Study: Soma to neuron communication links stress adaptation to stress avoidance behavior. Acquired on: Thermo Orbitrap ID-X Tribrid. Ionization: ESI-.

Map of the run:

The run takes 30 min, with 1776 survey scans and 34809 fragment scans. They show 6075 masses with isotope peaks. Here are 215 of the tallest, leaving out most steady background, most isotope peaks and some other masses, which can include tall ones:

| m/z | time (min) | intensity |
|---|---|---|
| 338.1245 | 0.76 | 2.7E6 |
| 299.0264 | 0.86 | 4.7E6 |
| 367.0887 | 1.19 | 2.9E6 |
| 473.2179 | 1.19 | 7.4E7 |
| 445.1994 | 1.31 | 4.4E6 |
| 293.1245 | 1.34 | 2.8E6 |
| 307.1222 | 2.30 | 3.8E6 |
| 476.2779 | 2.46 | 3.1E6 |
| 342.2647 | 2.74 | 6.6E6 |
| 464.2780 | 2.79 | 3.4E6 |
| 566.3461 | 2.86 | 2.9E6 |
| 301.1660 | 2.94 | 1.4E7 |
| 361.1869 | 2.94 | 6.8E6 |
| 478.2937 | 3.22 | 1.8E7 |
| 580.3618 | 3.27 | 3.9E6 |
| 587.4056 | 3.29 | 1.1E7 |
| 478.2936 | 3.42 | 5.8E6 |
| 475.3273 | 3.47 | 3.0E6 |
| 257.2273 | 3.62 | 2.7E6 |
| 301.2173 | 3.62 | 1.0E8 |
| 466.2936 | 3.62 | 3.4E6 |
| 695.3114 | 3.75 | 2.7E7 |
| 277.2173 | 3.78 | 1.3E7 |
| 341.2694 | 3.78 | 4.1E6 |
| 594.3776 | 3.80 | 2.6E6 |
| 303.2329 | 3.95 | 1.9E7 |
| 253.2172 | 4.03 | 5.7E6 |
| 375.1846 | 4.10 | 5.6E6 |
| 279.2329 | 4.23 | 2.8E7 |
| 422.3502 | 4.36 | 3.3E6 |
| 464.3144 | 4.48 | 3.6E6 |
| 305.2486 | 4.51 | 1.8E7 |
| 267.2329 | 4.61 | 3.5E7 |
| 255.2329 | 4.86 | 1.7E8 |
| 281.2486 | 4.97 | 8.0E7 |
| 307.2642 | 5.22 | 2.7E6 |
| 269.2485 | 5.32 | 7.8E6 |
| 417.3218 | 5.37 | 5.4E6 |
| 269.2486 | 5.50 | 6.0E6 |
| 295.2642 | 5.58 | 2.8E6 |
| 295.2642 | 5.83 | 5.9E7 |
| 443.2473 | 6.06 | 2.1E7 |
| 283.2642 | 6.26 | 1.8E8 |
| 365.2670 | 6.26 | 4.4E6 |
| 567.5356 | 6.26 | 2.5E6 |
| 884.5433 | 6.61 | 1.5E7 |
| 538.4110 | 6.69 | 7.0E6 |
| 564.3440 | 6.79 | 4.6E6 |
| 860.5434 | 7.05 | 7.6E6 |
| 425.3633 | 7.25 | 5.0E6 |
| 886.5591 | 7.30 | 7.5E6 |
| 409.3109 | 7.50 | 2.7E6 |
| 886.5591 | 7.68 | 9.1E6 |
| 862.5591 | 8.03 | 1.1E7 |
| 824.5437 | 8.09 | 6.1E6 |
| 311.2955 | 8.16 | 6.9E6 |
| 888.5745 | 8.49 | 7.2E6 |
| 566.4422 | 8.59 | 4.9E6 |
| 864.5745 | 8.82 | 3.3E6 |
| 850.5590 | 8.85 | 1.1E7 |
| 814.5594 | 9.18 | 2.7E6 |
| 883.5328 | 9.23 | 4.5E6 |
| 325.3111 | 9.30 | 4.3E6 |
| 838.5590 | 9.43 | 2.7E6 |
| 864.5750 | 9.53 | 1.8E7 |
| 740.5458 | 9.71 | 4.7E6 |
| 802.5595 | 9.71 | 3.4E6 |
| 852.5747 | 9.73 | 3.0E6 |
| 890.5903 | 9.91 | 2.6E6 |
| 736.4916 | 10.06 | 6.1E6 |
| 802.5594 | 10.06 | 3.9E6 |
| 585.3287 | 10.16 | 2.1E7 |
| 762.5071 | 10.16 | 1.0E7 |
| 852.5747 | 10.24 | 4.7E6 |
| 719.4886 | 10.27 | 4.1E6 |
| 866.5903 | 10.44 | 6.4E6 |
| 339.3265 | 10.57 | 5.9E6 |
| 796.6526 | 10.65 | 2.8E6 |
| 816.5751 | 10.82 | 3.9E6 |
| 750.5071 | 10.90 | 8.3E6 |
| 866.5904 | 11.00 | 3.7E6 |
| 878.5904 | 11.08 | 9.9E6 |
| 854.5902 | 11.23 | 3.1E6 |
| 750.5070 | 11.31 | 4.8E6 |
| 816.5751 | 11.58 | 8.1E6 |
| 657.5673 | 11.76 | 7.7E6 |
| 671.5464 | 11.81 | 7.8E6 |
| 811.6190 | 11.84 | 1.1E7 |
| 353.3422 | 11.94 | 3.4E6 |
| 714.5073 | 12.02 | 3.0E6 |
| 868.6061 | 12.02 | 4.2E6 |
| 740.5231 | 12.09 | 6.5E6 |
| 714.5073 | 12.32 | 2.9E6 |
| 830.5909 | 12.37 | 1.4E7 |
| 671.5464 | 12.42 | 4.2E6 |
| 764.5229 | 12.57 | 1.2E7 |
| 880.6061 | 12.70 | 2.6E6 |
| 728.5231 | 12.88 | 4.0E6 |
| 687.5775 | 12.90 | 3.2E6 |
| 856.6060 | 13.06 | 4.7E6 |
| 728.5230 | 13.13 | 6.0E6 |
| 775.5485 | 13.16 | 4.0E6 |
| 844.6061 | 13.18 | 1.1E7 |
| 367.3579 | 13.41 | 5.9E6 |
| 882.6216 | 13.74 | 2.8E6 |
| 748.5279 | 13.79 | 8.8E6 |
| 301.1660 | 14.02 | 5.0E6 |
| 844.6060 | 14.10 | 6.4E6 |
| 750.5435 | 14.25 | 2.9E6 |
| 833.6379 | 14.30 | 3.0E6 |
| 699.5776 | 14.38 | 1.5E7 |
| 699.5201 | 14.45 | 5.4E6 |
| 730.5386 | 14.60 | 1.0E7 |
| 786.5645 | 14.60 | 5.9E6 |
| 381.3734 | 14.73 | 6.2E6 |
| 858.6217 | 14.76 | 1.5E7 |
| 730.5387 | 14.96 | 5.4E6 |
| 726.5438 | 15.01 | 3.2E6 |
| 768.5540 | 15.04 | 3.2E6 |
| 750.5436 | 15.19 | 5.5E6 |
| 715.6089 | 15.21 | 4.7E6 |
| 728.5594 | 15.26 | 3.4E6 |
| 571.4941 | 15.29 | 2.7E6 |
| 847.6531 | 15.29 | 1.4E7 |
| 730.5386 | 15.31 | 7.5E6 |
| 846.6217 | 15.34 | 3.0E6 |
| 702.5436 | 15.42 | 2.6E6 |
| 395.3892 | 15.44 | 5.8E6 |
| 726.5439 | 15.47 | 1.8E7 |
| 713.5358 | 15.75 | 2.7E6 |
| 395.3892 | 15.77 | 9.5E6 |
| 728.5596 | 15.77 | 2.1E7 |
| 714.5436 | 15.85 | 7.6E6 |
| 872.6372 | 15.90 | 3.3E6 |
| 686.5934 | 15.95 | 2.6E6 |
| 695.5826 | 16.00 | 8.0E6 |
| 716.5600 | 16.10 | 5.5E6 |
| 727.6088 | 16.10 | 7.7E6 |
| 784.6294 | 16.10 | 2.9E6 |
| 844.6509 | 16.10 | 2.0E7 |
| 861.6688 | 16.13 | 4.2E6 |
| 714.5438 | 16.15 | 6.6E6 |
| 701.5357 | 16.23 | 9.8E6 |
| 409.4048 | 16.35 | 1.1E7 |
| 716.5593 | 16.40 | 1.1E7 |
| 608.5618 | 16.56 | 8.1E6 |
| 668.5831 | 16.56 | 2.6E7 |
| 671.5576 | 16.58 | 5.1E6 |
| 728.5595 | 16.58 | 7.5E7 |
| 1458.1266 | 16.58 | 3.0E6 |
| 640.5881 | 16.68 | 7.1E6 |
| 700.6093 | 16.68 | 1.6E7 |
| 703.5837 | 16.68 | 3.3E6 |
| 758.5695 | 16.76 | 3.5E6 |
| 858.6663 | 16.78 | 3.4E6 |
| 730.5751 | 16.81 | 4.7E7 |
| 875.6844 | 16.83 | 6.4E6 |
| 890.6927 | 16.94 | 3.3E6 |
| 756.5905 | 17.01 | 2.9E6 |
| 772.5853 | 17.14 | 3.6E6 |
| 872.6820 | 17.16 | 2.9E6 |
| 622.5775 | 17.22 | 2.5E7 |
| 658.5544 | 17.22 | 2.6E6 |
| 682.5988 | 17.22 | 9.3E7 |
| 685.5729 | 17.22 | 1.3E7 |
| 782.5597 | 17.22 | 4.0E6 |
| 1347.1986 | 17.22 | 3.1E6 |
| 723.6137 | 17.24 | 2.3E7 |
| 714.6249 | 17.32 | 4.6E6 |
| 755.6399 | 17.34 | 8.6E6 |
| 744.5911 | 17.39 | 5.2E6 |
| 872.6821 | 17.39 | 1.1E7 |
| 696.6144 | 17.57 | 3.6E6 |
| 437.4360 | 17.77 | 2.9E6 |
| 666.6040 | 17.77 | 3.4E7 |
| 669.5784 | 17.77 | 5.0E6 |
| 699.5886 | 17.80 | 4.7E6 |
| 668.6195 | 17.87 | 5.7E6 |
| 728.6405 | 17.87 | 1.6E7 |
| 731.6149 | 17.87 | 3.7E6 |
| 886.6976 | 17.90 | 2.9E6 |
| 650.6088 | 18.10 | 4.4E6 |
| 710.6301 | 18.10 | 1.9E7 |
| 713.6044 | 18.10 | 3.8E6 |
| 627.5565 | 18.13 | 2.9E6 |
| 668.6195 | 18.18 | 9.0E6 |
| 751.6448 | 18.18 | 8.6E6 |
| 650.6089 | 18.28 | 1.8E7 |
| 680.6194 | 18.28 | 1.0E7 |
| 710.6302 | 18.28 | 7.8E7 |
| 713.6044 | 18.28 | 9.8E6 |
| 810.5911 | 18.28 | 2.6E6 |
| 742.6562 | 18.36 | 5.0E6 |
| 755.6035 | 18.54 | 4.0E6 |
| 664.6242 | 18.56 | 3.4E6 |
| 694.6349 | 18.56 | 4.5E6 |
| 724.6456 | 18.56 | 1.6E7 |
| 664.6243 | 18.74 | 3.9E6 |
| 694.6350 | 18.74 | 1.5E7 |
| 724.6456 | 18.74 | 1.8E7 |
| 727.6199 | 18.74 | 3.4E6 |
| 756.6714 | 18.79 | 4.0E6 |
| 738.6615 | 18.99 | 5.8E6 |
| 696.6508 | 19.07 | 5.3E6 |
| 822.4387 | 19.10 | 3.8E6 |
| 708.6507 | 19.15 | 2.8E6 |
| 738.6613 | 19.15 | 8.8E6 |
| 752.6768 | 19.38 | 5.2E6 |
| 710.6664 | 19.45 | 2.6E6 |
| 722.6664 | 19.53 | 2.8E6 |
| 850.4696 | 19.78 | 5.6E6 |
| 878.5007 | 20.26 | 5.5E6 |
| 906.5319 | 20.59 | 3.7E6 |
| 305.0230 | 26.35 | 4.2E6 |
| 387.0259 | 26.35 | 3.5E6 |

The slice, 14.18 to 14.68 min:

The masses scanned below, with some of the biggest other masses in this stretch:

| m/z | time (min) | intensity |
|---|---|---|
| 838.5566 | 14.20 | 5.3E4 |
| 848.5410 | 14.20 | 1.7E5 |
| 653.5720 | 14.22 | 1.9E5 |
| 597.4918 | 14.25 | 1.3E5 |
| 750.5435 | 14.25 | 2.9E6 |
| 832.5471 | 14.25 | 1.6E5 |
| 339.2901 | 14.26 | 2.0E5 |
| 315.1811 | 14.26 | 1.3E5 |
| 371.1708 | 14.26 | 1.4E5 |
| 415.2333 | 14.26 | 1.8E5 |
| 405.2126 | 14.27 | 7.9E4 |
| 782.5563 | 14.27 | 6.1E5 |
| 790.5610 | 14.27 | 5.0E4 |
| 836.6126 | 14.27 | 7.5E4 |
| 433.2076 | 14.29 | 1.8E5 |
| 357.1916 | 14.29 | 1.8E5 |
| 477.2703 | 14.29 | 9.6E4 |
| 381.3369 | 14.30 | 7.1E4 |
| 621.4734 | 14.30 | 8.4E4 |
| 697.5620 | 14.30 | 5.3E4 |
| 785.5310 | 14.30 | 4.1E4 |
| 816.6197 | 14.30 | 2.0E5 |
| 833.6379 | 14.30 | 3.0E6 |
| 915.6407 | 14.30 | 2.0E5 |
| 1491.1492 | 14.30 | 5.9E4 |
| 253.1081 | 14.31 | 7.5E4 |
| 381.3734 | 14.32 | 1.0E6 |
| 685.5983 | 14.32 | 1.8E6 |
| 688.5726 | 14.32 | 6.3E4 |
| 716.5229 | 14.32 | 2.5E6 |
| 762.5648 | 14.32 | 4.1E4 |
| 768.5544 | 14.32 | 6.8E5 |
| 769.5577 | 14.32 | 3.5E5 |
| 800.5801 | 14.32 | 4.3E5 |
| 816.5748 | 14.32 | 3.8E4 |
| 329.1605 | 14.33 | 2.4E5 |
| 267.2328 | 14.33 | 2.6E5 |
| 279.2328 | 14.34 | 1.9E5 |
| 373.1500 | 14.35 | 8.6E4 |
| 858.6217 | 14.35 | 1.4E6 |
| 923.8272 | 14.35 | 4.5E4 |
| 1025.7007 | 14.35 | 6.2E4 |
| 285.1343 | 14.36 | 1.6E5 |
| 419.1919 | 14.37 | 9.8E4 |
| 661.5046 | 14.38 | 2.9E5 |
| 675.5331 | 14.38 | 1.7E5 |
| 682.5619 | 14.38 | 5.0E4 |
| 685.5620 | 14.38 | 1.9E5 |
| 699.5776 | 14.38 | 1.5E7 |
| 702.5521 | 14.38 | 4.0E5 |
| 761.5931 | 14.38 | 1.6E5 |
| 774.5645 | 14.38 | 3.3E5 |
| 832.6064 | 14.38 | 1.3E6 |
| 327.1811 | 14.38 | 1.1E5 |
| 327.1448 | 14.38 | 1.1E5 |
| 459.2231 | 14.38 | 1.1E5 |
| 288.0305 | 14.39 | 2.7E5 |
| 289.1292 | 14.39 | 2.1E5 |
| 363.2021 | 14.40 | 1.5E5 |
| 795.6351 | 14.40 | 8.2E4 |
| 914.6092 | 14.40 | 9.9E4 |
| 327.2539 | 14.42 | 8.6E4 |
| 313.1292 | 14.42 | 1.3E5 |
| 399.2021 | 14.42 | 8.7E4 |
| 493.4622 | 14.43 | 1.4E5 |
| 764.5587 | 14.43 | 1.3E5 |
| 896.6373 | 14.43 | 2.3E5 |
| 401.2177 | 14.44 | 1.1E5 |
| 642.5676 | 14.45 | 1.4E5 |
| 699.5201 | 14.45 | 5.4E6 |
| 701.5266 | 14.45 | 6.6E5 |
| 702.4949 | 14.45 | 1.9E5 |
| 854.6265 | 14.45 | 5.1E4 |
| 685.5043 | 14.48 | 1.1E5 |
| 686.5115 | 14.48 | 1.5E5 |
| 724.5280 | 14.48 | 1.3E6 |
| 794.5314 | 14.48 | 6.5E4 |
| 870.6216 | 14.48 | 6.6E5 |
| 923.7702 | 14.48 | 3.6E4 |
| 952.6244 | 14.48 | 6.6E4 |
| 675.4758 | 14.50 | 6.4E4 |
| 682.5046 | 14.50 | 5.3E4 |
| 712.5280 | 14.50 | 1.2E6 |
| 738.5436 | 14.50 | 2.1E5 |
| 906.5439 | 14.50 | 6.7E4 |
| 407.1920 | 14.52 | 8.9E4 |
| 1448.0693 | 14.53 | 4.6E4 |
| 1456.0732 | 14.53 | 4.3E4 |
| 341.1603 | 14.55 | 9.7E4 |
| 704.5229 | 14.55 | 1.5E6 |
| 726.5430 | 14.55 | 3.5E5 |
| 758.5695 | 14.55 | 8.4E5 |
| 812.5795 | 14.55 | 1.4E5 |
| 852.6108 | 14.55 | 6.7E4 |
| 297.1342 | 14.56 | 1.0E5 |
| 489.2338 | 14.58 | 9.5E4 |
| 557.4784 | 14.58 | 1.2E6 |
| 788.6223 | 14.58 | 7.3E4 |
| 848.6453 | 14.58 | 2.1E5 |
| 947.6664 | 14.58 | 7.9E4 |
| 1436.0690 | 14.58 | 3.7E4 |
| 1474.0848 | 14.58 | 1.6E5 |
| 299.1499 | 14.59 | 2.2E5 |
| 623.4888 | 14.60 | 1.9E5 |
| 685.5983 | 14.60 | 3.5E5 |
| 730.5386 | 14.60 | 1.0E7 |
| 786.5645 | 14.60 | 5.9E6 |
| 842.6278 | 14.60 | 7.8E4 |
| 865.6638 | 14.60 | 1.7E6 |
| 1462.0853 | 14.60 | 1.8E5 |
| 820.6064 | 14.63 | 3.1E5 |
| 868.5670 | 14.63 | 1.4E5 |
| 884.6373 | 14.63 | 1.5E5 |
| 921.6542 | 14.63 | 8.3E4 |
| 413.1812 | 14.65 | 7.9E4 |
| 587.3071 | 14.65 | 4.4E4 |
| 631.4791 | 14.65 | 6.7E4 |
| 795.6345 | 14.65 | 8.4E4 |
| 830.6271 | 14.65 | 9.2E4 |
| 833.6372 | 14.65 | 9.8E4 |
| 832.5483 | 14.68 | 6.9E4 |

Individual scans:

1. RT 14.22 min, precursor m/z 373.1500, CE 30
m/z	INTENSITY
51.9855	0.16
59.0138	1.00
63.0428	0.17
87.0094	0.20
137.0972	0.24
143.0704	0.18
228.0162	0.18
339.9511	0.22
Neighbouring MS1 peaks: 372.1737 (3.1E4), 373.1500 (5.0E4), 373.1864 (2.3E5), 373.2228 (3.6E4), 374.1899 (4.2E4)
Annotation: Best ion formula, uncertain: C17H25O9-. Confidence 0.59. The spectrum may be mixed.
Peaks: 59.0138: C2H3O2-; 87.0094: C3H3O3-; 137.0972: C9H13O-; 143.0704: C7H11O3-

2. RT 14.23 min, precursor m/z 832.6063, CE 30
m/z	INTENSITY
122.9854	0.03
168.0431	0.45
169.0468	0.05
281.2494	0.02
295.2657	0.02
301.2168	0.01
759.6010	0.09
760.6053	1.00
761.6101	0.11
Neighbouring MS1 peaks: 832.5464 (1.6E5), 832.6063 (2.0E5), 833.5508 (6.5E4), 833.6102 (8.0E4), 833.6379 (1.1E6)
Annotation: The ion is C45H87NO10P-.

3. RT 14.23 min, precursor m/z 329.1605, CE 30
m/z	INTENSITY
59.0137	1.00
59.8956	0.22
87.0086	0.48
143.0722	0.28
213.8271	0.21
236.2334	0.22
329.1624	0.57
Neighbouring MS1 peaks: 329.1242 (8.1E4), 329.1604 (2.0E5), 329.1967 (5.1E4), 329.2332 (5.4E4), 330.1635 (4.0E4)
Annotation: The ion is C16H25O7-. This scan alone may not settle the call. Confidence 0.93.
Peaks: 59.0137: C2H3O2-; 87.0086: C3H3O3-; 143.0722: C7H11O3-; 329.1624: precursor

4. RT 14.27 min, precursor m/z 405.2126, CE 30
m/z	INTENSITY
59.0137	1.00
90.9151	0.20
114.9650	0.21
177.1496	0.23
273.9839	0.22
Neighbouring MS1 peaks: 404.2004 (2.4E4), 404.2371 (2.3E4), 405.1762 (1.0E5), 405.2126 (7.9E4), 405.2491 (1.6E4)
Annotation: Best ion formula, uncertain: C19H33O9-. This scan alone may not settle the call. Confidence 0.76. The spectrum may be mixed.
Peaks: 59.0137: C2H3O2-; 177.1496: C9H21O3-

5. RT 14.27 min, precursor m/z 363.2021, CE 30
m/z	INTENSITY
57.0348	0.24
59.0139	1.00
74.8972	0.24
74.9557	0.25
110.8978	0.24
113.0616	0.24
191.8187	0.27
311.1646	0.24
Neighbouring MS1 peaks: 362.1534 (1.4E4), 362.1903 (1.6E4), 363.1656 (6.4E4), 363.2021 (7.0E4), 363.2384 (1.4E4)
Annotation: Best ion formula, uncertain: C17H31O8-. Confidence 0.59. The spectrum may be mixed.
Peaks: 57.0348: C3H5O-; 59.0139: C2H3O2-; 113.0616: C6H9O2-

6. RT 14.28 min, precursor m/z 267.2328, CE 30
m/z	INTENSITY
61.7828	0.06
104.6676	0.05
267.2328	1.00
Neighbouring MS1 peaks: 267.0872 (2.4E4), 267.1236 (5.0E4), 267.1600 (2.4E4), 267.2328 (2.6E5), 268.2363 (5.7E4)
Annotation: The ion is C17H31O2-. Possibly formed in the source.

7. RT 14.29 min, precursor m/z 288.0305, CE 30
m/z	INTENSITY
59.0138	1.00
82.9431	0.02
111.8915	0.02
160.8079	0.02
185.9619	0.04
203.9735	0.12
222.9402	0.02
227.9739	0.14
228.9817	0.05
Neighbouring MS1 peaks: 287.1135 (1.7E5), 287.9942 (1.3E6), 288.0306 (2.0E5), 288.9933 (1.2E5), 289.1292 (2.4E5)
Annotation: Tentative formulas, best first: C11H12Cl2N3O2- 0.10. The spectrum may be mixed.

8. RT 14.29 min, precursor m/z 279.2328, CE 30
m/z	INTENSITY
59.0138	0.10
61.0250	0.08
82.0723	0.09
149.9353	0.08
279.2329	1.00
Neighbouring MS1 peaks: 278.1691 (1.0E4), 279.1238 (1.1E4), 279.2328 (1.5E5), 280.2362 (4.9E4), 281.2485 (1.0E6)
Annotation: The ion is C18H31O2-. Another ion of the same compound would help confirm this.

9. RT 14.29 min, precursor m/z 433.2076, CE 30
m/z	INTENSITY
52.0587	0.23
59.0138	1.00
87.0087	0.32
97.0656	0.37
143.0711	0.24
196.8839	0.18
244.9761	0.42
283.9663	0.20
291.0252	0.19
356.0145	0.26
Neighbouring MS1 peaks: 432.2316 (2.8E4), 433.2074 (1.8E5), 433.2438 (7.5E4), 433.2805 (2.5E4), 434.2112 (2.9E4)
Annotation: Best ion formula, uncertain: C20H33O10-. This scan alone may not settle the call. Confidence 0.77.
Peaks: 59.0138: C2H3O2-; 87.0087: C3H3O3-; 97.0656: C6H9O-; 143.0711: C7H11O3-

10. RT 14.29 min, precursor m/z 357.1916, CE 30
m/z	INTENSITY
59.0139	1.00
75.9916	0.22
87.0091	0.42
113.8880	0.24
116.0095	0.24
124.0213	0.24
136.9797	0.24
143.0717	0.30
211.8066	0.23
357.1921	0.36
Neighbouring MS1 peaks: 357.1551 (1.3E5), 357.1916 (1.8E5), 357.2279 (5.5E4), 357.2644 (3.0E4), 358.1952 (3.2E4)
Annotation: Best ion formula, uncertain: C18H29O7-. Confidence 0.65. The spectrum may be mixed.
Peaks: 59.0139: C2H3O2-; 87.0091: C3H3O3-; 143.0717: C7H11O3-; 357.1921: precursor

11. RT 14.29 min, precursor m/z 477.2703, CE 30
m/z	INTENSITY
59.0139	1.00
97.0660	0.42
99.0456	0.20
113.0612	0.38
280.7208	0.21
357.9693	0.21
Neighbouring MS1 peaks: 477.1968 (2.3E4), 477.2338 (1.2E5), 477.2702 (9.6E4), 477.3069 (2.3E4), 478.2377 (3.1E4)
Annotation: Best ion formula, uncertain: C23H41O10-. Another ion of the same compound would help confirm this. Confidence 0.65. The spectrum may be mixed.
Peaks: 59.0139: C2H3O2-; 97.0660: C6H9O-; 99.0456: C5H7O2-; 113.0612: C6H9O2-

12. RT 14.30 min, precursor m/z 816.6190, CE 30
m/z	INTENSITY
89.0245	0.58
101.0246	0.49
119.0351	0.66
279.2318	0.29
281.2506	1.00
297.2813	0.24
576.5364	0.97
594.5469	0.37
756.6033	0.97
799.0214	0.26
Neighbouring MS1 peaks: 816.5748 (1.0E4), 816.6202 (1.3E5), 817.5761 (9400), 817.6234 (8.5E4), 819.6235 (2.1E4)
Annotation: The ion is C45H86NO11-.

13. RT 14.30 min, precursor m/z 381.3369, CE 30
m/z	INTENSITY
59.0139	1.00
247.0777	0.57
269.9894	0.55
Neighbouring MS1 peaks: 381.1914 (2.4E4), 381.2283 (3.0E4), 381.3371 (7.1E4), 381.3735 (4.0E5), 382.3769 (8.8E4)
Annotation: Best ion formula, uncertain: C24H45O3-. This scan alone may not settle the call. The spectrum may be mixed.

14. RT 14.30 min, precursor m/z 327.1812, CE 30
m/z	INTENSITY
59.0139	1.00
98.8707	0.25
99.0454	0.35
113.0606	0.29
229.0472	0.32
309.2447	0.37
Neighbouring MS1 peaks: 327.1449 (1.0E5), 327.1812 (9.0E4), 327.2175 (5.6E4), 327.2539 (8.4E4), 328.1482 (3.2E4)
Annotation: Best ion formula, uncertain: C17H27O6-. Confidence 0.71. The spectrum may be mixed.
Peaks: 59.0139: C2H3O2-; 99.0454: C5H7O2-; 113.0606: C6H9O2-

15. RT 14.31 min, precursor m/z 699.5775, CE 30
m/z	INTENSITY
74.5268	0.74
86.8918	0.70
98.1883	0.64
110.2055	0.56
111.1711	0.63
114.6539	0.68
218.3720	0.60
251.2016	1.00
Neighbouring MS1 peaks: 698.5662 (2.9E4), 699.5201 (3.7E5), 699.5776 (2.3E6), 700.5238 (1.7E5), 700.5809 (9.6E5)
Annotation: Best ion formula, uncertain: C41H79O8-. Another ion of the same compound would help confirm this. Much of the strong signal is not assigned to this ion.

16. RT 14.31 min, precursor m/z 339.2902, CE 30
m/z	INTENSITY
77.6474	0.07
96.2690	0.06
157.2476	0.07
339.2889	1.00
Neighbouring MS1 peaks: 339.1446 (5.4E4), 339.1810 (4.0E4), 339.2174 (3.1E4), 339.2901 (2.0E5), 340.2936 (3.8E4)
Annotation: The ion is C21H39O3-. This scan alone may not settle the call.

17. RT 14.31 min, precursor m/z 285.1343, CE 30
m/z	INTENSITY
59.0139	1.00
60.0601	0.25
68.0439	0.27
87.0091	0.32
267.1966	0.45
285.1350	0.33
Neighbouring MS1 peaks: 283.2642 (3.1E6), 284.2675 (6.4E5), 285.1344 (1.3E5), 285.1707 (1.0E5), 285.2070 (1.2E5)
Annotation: Best ion formula, uncertain: C14H21O6-. Confidence 0.77. The spectrum may be mixed.
Peaks: 59.0139: C2H3O2-; 87.0091: C3H3O3-; 285.1350: precursor

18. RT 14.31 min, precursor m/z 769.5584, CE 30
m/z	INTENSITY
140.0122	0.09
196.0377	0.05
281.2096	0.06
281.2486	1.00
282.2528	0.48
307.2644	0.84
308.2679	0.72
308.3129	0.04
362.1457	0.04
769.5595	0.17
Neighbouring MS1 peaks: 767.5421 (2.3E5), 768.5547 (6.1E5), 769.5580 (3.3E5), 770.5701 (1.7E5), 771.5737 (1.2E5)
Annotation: Likely the lipid PE 38:3 (C43H80NO8P, [M-H]-). What was isolated is the M+1 isotope of that ion. Confidence 0.82.

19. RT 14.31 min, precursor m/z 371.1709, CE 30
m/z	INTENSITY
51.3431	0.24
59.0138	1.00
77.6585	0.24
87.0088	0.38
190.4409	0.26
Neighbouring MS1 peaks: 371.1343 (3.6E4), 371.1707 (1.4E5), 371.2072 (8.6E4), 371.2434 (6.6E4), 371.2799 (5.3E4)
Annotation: The ion is C18H27O8-. Confidence 0.99. The spectrum may be mixed.
Peaks: 59.0138: C2H3O2-; 87.0088: C3H3O3-

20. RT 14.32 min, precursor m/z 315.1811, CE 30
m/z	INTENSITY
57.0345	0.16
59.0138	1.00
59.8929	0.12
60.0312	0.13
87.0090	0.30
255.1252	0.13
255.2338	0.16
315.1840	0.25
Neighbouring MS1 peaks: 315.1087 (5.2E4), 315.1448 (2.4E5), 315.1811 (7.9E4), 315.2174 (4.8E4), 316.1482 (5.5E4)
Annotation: Best ion formula, uncertain: C16H27O6-. Confidence 0.66. The spectrum may be mixed.
Peaks: 57.0345: C3H5O-; 59.0138: C2H3O2-; 87.0090: C3H3O3-; 315.1840: precursor

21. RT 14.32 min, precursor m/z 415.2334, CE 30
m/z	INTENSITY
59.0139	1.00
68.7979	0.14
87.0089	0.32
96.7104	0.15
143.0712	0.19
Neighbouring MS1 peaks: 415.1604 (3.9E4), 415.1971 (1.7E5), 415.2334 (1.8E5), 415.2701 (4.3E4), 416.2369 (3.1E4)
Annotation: The ion is C21H35O8-. Confidence 0.98. The spectrum may be mixed.
Peaks: 59.0139: C2H3O2-; 87.0089: C3H3O3-; 143.0712: C7H11O3-

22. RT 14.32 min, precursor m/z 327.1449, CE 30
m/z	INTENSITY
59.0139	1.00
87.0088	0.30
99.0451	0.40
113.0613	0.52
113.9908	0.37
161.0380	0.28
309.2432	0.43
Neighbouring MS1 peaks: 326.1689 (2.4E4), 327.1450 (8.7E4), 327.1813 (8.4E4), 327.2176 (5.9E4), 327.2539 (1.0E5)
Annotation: Best ion formula, uncertain: C16H23O7-. This scan alone may not settle the call. Confidence 0.82. The spectrum may be mixed.
Peaks: 59.0139: C2H3O2-; 87.0088: C3H3O3-; 99.0451: C5H7O2-; 113.0613: C6H9O2-

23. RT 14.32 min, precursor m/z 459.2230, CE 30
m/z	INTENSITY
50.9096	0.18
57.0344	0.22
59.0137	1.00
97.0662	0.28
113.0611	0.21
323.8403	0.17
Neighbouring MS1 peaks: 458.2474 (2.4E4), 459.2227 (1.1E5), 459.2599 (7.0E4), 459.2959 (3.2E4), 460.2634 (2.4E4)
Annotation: Best ion formula, uncertain: C22H35O10-. Another ion of the same compound would help confirm this. Confidence 0.88. The spectrum may be mixed.
Peaks: 57.0344: C3H5O-; 59.0137: C2H3O2-; 97.0662: C6H9O-; 113.0611: C6H9O2-

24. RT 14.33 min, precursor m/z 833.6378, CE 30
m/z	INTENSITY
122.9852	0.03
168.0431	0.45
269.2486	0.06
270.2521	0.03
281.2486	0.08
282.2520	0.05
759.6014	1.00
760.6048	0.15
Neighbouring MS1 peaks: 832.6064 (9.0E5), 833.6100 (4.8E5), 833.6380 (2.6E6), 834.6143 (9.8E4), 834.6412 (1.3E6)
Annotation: Likely the lipid SM 38:1;O3 (C43H87N2O7P, [M+CH3COO]-). Confidence 0.88.
Peaks: 168.0431: C4H11NO4P-; 269.2486: C17H33O2-; 281.2486: C18H33O2-; 759.6014: C42H84N2O7P- loss of C3H6O2

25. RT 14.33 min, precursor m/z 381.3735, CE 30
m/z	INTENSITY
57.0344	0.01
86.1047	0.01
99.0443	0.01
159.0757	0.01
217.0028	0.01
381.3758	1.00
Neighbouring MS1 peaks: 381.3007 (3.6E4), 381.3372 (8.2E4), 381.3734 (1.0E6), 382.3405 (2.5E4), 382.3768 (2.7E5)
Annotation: Best ion formula, uncertain: C25H49O2-. This scan alone may not settle the call.

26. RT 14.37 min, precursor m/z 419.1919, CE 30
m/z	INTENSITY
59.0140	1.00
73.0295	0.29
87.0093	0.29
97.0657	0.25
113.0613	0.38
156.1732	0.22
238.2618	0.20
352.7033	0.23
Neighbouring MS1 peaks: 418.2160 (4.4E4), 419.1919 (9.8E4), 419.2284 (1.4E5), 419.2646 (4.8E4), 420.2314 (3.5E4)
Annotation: Best ion formula, uncertain: C19H31O10-. This scan alone may not settle the call. Confidence 0.90. The spectrum may be mixed.
Peaks: 59.0140: C2H3O2-; 73.0295: C3H5O2-; 87.0093: C3H3O3-; 97.0657: C6H9O-; 113.0613: C6H9O2-

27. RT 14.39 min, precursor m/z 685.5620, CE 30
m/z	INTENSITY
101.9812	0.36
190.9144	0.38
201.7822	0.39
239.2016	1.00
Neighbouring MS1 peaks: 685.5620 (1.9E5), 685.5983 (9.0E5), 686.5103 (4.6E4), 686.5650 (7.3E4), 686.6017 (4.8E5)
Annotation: Comes out with scan 15, and together they fit one molecule, C39H76O6, as [M+CH3COO]- there and [M+HCOO]- here. Going by this scan only: Reads as inorganic or metal-containing ion. Confidence 0.65. The spectrum may be mixed.

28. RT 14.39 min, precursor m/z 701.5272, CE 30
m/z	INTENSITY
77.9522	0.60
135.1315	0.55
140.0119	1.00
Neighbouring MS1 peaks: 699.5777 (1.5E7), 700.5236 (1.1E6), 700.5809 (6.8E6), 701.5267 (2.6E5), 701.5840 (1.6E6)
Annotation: Best ion formula, uncertain: C43H71O7-. What was isolated is the M+2 isotope of that ion. The spectrum may be mixed.

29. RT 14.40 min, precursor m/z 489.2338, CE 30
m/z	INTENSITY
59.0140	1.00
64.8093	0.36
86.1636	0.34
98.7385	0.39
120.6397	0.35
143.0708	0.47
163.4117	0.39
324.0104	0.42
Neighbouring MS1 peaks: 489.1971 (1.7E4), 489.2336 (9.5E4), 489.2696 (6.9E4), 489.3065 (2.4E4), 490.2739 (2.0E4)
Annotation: Best ion formula, uncertain: C23H37O11-. This scan alone may not settle the call. Much of the strong signal is not assigned to this ion. The spectrum may be mixed.

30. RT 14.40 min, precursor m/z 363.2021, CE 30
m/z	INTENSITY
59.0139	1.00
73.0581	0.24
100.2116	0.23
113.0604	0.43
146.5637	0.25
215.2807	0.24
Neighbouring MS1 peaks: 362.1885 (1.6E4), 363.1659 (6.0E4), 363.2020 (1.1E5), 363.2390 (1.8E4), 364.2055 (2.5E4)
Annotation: The ion is C17H31O8-. Confidence 0.93.
Peaks: 59.0139: C2H3O2-; 113.0604: C6H9O2-

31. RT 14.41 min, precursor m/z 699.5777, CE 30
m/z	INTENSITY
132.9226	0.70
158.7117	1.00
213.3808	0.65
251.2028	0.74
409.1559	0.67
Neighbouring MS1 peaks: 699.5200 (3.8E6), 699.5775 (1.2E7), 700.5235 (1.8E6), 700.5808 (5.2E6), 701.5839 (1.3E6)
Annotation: Reads as inorganic or metal-containing ion. This scan alone may not settle the call. Confidence 0.78.

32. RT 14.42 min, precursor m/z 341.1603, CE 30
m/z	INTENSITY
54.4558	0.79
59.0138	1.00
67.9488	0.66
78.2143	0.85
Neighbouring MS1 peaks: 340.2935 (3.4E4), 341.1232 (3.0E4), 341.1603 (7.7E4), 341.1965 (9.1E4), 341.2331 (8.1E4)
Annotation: The ion is C17H25O7-. This scan alone may not settle the call. The spectrum may be mixed.

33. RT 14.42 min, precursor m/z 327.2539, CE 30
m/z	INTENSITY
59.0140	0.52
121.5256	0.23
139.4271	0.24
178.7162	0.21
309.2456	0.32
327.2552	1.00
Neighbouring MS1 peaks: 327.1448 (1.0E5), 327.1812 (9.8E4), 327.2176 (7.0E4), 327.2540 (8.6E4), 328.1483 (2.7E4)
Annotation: The ion is C19H35O4-. The spectrum may be mixed.

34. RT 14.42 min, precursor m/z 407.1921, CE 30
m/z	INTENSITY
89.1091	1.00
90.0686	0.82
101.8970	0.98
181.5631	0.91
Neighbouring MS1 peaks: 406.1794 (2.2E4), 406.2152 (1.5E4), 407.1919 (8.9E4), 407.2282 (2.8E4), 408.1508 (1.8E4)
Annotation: Best ion formula, uncertain: C18H31O10-. This scan alone may not settle the call. Much of the strong signal is not assigned to this ion.

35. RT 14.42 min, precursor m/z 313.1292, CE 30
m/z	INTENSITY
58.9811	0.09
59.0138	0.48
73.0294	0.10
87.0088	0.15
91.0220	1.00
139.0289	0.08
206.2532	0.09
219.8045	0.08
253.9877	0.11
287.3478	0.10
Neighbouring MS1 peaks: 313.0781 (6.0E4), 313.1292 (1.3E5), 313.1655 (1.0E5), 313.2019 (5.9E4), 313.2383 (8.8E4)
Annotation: Best ion formula, uncertain: C15H21O7-. This scan alone may not settle the call. The spectrum may be mixed.

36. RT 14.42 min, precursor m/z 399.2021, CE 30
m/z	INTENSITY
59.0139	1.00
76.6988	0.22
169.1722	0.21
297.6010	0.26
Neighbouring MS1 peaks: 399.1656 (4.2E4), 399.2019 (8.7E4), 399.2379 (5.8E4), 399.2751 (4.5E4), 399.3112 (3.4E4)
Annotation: The ion is C20H31O8-. This scan alone may not settle the call. Confidence 0.93. The spectrum may be mixed.
Peaks: 59.0139: C2H3O2-

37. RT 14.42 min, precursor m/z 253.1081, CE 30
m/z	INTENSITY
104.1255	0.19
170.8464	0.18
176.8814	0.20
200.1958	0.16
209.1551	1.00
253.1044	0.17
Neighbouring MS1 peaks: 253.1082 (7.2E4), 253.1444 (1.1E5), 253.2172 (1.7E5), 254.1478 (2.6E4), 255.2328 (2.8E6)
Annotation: Best ion formula, uncertain: C13H17O5-. Another ion of the same compound would help confirm this. The spectrum may be mixed.

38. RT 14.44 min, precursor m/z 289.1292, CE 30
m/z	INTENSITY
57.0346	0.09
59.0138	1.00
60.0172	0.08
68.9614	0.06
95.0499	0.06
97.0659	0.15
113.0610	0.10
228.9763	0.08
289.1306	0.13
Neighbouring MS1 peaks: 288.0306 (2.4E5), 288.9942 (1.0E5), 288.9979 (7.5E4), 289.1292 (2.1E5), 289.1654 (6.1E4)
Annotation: Best ion formula, uncertain: C13H21O7-. Confidence 0.80. The spectrum may be mixed.
Peaks: 57.0346: C3H5O-; 59.0138: C2H3O2-; 95.0499: C6H7O-; 97.0659: C6H9O-; 113.0610: C6H9O2-; 289.1306: precursor

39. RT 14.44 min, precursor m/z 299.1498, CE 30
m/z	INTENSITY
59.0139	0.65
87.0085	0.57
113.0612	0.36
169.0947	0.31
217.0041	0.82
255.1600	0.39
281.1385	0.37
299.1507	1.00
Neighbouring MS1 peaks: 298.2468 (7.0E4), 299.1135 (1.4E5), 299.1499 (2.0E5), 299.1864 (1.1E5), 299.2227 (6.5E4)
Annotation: Best ion formula, uncertain: C15H23O6-. This scan alone may not settle the call. Confidence 0.72. The spectrum may be mixed.
Peaks: 59.0139: C2H3O2-; 87.0085: C3H3O3-; 113.0612: C6H9O2-; 255.1600: C14H23O4- loss of CO2; 281.1385: C15H21O5- loss of H2O; 299.1507: precursor

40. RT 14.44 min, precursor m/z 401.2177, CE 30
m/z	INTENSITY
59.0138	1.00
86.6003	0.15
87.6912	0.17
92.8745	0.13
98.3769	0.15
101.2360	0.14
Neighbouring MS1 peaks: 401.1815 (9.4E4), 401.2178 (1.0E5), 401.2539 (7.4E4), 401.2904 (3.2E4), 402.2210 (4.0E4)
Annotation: The ion is C20H33O8-. This scan alone may not settle the call. Confidence 0.96. The spectrum may be mixed.
Peaks: 59.0138: C2H3O2-

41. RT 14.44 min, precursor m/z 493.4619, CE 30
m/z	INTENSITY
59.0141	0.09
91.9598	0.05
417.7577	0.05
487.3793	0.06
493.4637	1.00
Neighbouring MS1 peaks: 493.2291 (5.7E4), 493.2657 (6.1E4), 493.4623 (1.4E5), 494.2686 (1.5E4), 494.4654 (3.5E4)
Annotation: Best ion formula, uncertain: C32H61O3-. The spectrum may be mixed.

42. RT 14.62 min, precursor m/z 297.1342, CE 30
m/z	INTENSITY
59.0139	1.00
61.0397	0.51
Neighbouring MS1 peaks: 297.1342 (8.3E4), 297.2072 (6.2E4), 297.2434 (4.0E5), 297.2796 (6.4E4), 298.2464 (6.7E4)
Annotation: The ion is C15H21O6-. Another ion of the same compound would help confirm this. Confidence 0.93.
Peaks: 59.0139: C2H3O2-

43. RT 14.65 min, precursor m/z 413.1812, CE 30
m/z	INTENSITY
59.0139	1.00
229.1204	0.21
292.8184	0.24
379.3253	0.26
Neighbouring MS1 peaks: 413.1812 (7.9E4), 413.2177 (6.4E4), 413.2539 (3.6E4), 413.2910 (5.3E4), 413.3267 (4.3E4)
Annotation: The ion is C20H29O9-. Confidence 0.90.
Peaks: 59.0139: C2H3O2-

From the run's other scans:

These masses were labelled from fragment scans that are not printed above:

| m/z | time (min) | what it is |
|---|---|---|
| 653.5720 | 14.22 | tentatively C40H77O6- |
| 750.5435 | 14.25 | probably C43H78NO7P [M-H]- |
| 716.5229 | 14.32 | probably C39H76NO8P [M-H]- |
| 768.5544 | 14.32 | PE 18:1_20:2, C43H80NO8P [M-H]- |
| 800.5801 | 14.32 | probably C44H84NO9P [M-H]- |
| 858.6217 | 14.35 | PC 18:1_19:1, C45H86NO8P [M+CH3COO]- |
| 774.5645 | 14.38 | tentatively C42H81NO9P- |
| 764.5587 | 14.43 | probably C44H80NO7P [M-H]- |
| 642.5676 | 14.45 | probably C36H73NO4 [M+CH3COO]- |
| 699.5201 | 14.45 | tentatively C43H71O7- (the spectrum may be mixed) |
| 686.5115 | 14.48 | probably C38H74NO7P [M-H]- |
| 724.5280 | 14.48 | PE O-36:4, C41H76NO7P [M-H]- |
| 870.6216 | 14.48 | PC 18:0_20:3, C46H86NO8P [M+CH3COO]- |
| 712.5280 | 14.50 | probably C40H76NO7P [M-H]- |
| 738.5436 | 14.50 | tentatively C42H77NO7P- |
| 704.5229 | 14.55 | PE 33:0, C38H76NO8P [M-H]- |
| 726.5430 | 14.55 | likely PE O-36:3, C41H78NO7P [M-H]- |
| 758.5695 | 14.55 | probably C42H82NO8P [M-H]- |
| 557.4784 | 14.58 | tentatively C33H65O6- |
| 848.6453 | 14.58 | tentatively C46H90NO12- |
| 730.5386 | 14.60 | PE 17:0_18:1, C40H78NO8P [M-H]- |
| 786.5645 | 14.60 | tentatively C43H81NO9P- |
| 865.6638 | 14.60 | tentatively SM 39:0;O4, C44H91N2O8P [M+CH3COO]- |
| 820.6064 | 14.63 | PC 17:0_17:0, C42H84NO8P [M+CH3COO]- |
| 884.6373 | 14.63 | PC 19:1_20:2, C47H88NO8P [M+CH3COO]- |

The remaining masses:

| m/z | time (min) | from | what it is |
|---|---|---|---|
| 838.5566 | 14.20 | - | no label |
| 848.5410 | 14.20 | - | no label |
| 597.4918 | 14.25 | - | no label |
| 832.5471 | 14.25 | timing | probably [M-H+CH3COONa]- of the molecule that gives 750.5435 (C43H78NO7P) |
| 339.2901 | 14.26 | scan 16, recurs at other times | probably C21H39O3- (perhaps background, or a peak's tail) |
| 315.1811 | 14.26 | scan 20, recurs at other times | tentatively C16H27O6- (the spectrum may be mixed) (perhaps background, or a peak's tail) |
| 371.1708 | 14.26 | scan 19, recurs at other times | C18H27O8- (the spectrum may be mixed) (perhaps background, or a peak's tail) |
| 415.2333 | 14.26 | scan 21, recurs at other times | C21H35O8- (the spectrum may be mixed) (perhaps background, or a peak's tail) |
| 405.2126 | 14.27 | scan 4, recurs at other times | tentatively C19H33O9- (the spectrum may be mixed) (perhaps background, or a peak's tail) |
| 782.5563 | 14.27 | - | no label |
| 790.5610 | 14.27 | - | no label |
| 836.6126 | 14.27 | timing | probably [M+NO3]- of the molecule that gives 833.6379 (likely SM 38:1;O3) |
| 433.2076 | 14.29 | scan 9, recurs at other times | tentatively C20H33O10- (perhaps background, or a peak's tail) |
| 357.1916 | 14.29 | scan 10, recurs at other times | tentatively C18H29O7- (the spectrum may be mixed) (perhaps background, or a peak's tail) |
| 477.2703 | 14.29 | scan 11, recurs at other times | tentatively C23H41O10- (the spectrum may be mixed) (perhaps background, or a peak's tail) |
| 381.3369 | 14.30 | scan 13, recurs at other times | tentatively C24H45O3- (the spectrum may be mixed) (perhaps background, or a peak's tail) |
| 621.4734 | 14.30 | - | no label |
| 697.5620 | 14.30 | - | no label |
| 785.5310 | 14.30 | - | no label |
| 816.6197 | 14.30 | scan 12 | probably C45H86NO11- |
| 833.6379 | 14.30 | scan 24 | likely SM 38:1;O3, C43H87N2O7P [M+CH3COO]- |
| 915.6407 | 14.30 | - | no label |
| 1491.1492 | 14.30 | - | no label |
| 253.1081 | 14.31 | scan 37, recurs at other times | tentatively C13H17O5- (the spectrum may be mixed) (perhaps background, or a peak's tail) |
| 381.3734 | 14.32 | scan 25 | tentatively C25H49O2- |
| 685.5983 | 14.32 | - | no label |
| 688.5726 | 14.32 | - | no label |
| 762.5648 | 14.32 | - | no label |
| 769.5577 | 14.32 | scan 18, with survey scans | probably an isotope peak of 768.5544 |
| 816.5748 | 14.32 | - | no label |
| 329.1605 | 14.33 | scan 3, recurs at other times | probably C16H25O7- (perhaps background, or a peak's tail) |
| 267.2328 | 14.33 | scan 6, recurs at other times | probably C17H31O2- (perhaps background, or a peak's tail) |
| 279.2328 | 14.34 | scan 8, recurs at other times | probably C18H31O2- (perhaps background, or a peak's tail) |
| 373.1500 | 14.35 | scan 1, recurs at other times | tentatively C17H25O9- (the spectrum may be mixed) (perhaps background, or a peak's tail) |
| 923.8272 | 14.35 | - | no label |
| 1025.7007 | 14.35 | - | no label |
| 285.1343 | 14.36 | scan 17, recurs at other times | tentatively C14H21O6- (the spectrum may be mixed) (perhaps background, or a peak's tail) |
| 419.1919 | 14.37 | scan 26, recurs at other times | tentatively C19H31O10- (the spectrum may be mixed) (perhaps background, or a peak's tail) |
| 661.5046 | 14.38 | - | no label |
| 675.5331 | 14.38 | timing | probably [M+Cl]- of the molecule that gives 699.5776 (tentatively C39H76O6) |
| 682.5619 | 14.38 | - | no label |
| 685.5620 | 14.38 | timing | probably [M+HCOO]- of the molecule that gives 699.5776 (tentatively C39H76O6) |
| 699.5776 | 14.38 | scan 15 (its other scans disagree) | tentatively C41H79O8- (the spectrum may be mixed), which with 685.5620, 675.5331 and 702.5521 fits [M+CH3COO]- of C39H76O6 |
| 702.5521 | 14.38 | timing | probably [M+NO3]- of the molecule that gives 699.5776 (tentatively C39H76O6) |
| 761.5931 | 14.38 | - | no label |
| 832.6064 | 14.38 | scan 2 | probably C45H87NO10P- |
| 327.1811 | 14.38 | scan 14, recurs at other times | tentatively C17H27O6- (the spectrum may be mixed) (perhaps background, or a peak's tail) |
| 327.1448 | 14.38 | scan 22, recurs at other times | tentatively C16H23O7- (the spectrum may be mixed) (perhaps background, or a peak's tail) |
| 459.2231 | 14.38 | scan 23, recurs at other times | tentatively C22H35O10- (the spectrum may be mixed) (perhaps background, or a peak's tail) |
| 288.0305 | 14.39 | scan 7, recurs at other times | no label (perhaps background, or a peak's tail) |
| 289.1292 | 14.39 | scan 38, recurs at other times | tentatively C13H21O7- (the spectrum may be mixed) (perhaps background, or a peak's tail) |
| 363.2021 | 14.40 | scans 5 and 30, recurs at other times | tentatively C17H31O8- (the spectrum may be mixed) (perhaps background, or a peak's tail) |
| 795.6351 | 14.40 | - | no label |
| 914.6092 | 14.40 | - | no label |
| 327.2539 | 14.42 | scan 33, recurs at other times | probably C19H35O4- (the spectrum may be mixed) (perhaps background, or a peak's tail) |
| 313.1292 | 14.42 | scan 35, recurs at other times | tentatively C15H21O7- (the spectrum may be mixed) (perhaps background, or a peak's tail) |
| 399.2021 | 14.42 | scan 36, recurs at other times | probably C20H31O8- (the spectrum may be mixed) (perhaps background, or a peak's tail) |
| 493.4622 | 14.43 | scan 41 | tentatively C32H61O3- (the spectrum may be mixed) |
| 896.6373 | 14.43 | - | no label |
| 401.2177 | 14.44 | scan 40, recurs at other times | probably C20H33O8- (the spectrum may be mixed) (perhaps background, or a peak's tail) |
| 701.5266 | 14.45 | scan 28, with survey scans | probably an isotope peak of 699.5201 |
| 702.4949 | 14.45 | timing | probably [M+NO3]- of the molecule that gives 699.5201 (tentatively C41H68O5) |
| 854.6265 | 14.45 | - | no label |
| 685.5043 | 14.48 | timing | probably [M+HCOO]- of the molecule that gives 699.5201 (tentatively C41H68O5) |
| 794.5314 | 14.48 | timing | probably [M-H+CH3COONa]- of the molecule that gives 712.5280 (C40H76NO7P) |
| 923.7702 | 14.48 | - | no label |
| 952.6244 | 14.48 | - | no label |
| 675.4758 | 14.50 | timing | probably [M+Cl]- of the molecule that gives 699.5201 (tentatively C41H68O5) |
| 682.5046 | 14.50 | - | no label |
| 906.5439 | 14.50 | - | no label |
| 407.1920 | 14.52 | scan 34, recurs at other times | tentatively C18H31O10- (the spectrum may be mixed) (perhaps background, or a peak's tail) |
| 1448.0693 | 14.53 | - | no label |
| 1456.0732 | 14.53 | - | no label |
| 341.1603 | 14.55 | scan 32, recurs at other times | probably C17H25O7- (the spectrum may be mixed) (perhaps background, or a peak's tail) |
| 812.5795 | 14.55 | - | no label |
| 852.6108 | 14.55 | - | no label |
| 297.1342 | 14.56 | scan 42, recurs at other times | probably C15H21O6- (perhaps background, or a peak's tail) |
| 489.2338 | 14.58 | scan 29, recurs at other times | tentatively C23H37O11- (the spectrum may be mixed) (perhaps background, or a peak's tail) |
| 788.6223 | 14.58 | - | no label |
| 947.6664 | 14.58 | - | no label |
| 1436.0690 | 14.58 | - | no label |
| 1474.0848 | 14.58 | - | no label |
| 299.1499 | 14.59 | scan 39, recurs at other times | tentatively C15H23O6- (the spectrum may be mixed) (perhaps background, or a peak's tail) |
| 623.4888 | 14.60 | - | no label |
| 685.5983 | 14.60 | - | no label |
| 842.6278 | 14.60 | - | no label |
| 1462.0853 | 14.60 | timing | probably [2M-H]- of the molecule that gives 730.5386 (PE 17:0_18:1) |
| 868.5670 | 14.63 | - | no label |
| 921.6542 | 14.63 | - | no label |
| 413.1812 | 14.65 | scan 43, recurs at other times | C20H29O9- (perhaps background, or a peak's tail) |
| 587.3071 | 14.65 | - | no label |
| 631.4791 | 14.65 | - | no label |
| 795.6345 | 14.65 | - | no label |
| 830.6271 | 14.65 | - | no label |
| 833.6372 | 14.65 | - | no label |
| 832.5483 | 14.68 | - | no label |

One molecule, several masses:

- At 14.25 min, 2 masses probably come from one molecule, C43H78NO7P: 750.5435 [M-H]- and 832.5471 [M-H+CH3COONa]-.
- At 14.30 min, 2 masses probably come from one molecule, likely SM 38:1;O3 (C43H87N2O7P): 833.6379 [M+CH3COO]- and 836.6126 [M+NO3]-.
- At 14.38 min, 4 masses probably come from one molecule, C39H76O6: 699.5776 [M+CH3COO]-, 685.5620 [M+HCOO]-, 675.5331 [M+Cl]- and 702.5521 [M+NO3]-.
- At 14.45 min, 4 masses probably come from one molecule, C41H68O5: 699.5201 [M+CH3COO]-, 685.5043 [M+HCOO]-, 675.4758 [M+Cl]- and 702.4949 [M+NO3]-.
- At 14.50 min, 2 masses probably come from one molecule, C40H76NO7P: 712.5280 [M-H]- and 794.5314 [M-H+CH3COONa]-.
- At 14.60 min, 2 masses probably come from one molecule, PE 17:0_18:1 (C40H78NO8P): 730.5386 [M-H]- and 1462.0853 [2M-H]-.